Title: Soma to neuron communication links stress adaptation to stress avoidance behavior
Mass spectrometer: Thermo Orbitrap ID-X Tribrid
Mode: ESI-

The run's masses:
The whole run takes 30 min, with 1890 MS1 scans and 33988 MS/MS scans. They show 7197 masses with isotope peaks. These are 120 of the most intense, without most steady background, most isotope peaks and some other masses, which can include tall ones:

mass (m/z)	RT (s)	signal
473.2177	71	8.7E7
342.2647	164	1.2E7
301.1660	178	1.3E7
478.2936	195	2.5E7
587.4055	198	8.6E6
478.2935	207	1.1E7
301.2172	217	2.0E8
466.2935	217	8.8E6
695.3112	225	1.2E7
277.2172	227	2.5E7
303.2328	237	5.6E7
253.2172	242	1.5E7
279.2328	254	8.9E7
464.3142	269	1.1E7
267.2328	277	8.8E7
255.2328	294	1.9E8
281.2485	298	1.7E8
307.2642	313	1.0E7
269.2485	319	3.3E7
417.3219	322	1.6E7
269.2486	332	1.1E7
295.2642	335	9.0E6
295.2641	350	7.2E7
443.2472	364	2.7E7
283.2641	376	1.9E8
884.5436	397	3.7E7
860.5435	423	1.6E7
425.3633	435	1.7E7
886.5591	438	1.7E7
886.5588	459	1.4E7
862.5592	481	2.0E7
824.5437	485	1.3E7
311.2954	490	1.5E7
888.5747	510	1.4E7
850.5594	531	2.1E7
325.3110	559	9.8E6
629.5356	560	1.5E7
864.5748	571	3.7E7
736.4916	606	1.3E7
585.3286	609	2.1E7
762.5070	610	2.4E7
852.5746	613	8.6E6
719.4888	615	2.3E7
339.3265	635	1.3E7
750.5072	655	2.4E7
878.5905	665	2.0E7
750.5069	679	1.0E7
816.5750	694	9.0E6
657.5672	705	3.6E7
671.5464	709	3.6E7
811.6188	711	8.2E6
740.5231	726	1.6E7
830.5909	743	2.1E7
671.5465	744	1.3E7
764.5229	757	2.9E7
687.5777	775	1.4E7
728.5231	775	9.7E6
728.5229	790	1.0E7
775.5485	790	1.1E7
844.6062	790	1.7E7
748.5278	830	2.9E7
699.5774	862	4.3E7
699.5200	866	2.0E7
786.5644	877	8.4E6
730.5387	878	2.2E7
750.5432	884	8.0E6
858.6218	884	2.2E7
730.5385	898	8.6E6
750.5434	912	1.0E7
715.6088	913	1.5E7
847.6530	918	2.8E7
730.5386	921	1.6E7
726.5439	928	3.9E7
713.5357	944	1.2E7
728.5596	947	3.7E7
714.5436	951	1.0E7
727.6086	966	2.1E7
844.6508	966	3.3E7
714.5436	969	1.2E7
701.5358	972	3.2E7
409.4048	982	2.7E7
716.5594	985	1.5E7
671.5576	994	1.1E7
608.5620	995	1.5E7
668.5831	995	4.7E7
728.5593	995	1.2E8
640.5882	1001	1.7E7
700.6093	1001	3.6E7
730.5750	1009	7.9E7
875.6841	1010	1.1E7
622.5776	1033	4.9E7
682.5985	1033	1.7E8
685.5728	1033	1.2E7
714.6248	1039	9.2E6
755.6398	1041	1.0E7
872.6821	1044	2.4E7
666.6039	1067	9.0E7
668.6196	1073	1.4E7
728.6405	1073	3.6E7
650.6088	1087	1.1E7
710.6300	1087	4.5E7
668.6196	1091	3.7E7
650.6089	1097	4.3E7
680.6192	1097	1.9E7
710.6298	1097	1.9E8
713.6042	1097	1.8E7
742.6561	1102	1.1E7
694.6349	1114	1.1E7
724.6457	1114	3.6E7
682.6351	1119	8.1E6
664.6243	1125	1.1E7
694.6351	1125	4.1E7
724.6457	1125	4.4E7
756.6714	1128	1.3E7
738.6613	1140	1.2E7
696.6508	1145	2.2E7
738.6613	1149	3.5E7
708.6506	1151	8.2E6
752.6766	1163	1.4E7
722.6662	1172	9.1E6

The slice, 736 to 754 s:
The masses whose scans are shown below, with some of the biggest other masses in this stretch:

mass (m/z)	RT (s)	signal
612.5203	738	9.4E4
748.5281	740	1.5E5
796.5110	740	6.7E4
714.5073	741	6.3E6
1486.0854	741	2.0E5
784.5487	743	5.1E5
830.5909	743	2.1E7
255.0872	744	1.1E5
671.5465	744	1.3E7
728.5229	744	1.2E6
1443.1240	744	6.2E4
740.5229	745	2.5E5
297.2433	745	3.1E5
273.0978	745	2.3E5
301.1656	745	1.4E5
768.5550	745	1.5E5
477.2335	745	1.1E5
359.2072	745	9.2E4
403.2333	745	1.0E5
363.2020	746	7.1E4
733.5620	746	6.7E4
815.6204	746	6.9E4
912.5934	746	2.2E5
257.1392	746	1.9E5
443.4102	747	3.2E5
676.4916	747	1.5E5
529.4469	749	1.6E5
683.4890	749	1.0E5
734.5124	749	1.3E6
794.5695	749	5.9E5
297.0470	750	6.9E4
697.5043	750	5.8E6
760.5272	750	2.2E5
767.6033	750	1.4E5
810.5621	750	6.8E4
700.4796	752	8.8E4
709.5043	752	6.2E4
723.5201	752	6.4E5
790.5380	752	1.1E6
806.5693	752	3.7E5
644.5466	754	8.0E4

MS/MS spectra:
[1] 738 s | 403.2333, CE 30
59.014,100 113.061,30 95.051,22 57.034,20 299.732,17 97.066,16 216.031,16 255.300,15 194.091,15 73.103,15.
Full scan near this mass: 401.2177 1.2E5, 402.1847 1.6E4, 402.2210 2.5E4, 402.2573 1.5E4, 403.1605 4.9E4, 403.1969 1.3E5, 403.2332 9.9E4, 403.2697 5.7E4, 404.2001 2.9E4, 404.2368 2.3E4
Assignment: Ion formula C20H35O8-; adduct and structure open.
Peaks:
57.034 C3H5O-
59.014 C2H3O2-
73.103 C5H13-
95.051 C6H7O-
97.066 C6H9O-
113.061 C6H9O2-

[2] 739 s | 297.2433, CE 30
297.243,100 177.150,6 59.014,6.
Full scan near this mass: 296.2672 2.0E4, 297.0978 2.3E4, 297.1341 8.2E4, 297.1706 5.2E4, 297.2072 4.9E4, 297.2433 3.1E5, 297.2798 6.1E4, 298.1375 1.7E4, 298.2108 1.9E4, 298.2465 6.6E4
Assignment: Ion C18H33O3-, likely [M-H]- of C18H34O3; structure open. This scan alone may not settle the call.
Peaks:
59.014 C2H3O2-
177.150 C9H21O3-
297.243 C18H33O3- (precursor)

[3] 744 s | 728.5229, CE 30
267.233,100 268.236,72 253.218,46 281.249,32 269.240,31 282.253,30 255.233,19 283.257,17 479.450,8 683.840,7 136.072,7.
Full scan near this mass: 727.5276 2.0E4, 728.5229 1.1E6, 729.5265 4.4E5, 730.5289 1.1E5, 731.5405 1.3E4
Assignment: Ion C40H75NO8P-, likely [M-H]- of C40H76NO8P; structure open.
Peaks:
255.233 C16H31O2-
267.233 C17H31O2-
281.249 C18H33O2-

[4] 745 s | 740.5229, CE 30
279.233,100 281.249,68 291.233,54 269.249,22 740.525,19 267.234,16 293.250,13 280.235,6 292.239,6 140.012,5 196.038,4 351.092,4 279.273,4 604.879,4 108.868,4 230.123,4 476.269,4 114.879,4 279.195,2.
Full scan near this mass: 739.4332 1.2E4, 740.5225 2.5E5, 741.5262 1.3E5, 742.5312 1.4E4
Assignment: PE 18:1_18:2, C41H76NO8P, [M-H]-; phosphatidylethanolamine by its class-specific fragments.
Peaks:
140.012 C2H7NO4P-
196.038 C5H11NO5P-
267.234 C17H31O2-
269.249 C17H33O2-
279.233 C18H31O2-
281.249 C18H33O2-
291.233 C19H31O2-
740.525 C41H75NO8P- (precursor)

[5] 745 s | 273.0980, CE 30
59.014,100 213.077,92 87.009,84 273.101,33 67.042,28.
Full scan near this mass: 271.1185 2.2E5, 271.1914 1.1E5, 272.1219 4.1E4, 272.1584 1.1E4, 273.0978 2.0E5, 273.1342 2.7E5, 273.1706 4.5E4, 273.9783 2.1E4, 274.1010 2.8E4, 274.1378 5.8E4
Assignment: Ion formula C12H17O7-; adduct and structure open.
Peaks:
59.014 C2H3O2-
87.009 C3H3O3-
213.077 C10H13O5- (C2H4O2 lost)
273.101 C12H17O7- (precursor)

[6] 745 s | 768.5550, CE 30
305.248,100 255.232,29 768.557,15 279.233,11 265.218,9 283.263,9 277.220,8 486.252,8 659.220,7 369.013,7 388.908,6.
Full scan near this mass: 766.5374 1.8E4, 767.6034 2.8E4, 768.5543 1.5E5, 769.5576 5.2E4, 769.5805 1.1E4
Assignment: Ion C43H79NO8P-, likely [M-H]- of C43H80NO8P; structure open. Class: Glycerophospholipids.
Peaks:
255.232 C16H31O2-
265.218 C17H29O2-
279.233 C18H31O2-
305.248 C20H33O2-
768.557 C43H79NO8P- (precursor)
Structure candidates for C43H80NO8P [M-H]-, most likely first:
PE-NMe2(16:0/20:3(5Z,8Z,11Z)), CCCCCCCCC=CCC=CCC=CCCCC(=O)OC(COC(=O)CCCCCCCCCCCCCCC)COP(=O)(O)OCCN(C)C: 0.28
PE-NMe2(20:3(8Z,11Z,14Z)/16:0), CCCCCC=CCC=CCC=CCCCCCCC(=O)OCC(COP(=O)(O)OCCN(C)C)OC(=O)CCCCCCCCCCCCCCC: 0.12
PE-NMe2(18:3(6Z,9Z,12Z)/18:0), CCCCCC=CCC=CCC=CCCCCC(=O)OCC(COP(=O)(O)OCCN(C)C)OC(=O)CCCCCCCCCCCCCCCCC: 0.04
none of these: 0.56

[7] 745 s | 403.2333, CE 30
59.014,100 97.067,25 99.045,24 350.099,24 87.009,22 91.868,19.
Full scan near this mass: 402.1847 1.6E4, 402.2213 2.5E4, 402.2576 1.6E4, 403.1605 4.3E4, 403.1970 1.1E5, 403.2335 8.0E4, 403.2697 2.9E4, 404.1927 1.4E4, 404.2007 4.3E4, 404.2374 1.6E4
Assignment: Ion formula C20H35O8-; adduct and structure open.
Peaks:
59.014 C2H3O2-
87.009 C3H3O3-
97.067 C6H9O-
99.045 C5H7O2-

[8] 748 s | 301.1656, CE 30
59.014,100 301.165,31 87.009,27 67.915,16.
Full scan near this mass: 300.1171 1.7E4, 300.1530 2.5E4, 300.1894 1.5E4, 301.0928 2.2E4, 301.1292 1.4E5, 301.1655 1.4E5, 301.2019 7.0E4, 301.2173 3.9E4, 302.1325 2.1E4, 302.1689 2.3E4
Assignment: Ion formula C15H25O6-; adduct and structure open.
Peaks:
59.014 C2H3O2-
87.009 C3H3O3-
301.165 C15H25O6- (precursor)

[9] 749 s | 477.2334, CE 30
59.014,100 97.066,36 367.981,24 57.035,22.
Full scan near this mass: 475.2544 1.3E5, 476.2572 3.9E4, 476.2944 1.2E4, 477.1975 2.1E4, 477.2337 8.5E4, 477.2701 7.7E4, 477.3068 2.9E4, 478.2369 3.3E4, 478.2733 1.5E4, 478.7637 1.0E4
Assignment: Best ion formula, uncertain: C22H37O11-. The spectrum may be mixed.
Peaks:
57.035 C3H5O-
59.014 C2H3O2-
97.066 C6H9O-

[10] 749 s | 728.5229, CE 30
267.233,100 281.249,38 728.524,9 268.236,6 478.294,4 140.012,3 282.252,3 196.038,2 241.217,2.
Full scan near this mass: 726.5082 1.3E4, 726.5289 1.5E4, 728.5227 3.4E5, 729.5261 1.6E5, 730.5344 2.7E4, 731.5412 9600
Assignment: phosphatidylethanolamine; PE 17:1_18:1; C40H76NO8P; [M-H]-. Chain lengths come from the fragments; sn-positions and double-bond positions are open.
Peaks:
267.233 C17H31O2-
281.249 C18H33O2-
728.524 C40H75NO8P- (precursor)

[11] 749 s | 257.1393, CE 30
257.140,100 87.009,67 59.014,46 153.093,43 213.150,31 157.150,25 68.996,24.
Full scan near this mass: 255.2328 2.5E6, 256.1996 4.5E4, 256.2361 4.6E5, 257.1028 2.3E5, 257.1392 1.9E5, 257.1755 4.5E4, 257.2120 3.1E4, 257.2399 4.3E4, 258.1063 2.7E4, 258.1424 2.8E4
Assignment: Ion formula C13H21O5-; adduct and structure open.
Peaks:
59.014 C2H3O2-
87.009 C3H3O3-
153.093 C9H13O2-
213.150 C12H21O3- (CO2 lost)
257.140 C13H21O5- (precursor)

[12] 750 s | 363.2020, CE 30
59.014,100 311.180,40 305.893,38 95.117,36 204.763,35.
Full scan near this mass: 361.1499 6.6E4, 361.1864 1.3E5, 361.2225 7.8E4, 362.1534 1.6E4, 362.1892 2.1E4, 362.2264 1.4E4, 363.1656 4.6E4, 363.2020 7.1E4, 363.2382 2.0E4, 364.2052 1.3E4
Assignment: Best ion formula, uncertain: C17H31O8-. Some main peaks are unassigned, so the spectrum may be mixed.

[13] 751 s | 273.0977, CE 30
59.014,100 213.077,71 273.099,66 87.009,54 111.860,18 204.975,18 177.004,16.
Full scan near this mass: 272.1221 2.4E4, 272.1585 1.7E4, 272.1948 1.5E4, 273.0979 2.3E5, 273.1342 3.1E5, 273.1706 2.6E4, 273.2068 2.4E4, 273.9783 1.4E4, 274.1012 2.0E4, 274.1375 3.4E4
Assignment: Ion formula C12H17O7-; adduct and structure open.
Peaks:
59.014 C2H3O2-
87.009 C3H3O3-
177.004 C5H5O7- (C7H12 lost)
213.077 C10H13O5- (C2H4O2 lost)
273.099 C12H17O7- (precursor)

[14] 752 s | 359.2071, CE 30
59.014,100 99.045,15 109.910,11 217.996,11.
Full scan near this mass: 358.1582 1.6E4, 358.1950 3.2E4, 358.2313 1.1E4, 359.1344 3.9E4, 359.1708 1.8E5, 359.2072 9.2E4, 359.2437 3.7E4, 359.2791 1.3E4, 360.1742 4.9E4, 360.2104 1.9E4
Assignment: Ion formula C18H31O7-; adduct and structure open.
Peaks:
59.014 C2H3O2-
99.045 C5H7O2-

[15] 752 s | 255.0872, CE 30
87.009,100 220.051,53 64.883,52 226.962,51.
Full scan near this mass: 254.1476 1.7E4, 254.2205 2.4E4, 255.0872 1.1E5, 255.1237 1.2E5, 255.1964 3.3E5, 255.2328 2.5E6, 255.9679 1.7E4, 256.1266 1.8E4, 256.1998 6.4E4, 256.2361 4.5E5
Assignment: Ion formula C12H15O6-; adduct and structure open. The spectrum may be mixed.

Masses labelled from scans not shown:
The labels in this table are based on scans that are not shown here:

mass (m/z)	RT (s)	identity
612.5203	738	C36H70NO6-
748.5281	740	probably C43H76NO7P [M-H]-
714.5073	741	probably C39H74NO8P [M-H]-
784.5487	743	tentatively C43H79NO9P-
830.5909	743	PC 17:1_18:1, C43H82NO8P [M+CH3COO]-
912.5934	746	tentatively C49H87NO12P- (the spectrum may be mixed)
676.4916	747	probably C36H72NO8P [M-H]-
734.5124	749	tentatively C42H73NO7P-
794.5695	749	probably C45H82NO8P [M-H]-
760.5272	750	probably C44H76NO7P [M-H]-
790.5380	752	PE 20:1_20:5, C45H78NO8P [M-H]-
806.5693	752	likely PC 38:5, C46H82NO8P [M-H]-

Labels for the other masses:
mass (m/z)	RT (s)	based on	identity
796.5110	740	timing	probably [M-H+CH3COONa]- of the molecule that gives 714.5073 (C39H74NO8P)
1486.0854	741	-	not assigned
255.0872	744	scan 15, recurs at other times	probably C12H15O6- (the spectrum may be mixed) (perhaps background, or a peak's tail)
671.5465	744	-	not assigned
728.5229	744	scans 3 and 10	PE 17:1_18:1, C40H76NO8P [M-H]-
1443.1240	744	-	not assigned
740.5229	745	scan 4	PE 18:1_18:2, C41H76NO8P [M-H]-
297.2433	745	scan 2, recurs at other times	probably C18H34O3 [M-H]- (perhaps background, or a peak's tail)
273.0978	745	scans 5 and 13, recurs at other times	C12H17O7- (perhaps background, or a peak's tail)
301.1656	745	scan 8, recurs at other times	C15H25O6- (perhaps background, or a peak's tail)
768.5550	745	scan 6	probably C43H80NO8P [M-H]-
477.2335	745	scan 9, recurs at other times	tentatively C22H37O11- (the spectrum may be mixed) (perhaps background, or a peak's tail)
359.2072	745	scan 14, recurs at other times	C18H31O7- (perhaps background, or a peak's tail)
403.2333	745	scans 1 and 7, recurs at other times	C20H35O8- (perhaps background, or a peak's tail)
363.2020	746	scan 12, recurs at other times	tentatively C17H31O8- (the spectrum may be mixed) (perhaps background, or a peak's tail)
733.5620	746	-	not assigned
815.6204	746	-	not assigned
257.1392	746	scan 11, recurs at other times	C13H21O5- (perhaps background, or a peak's tail)
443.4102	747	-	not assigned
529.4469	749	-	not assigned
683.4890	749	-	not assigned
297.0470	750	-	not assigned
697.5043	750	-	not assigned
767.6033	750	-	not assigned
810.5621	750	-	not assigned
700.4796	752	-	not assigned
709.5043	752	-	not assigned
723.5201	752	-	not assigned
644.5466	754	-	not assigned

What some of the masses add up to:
- At 741 s, 2 masses probably come from one molecule, C39H74NO8P: 714.5073 [M-H]- and 796.5110 [M-H+CH3COONa]-.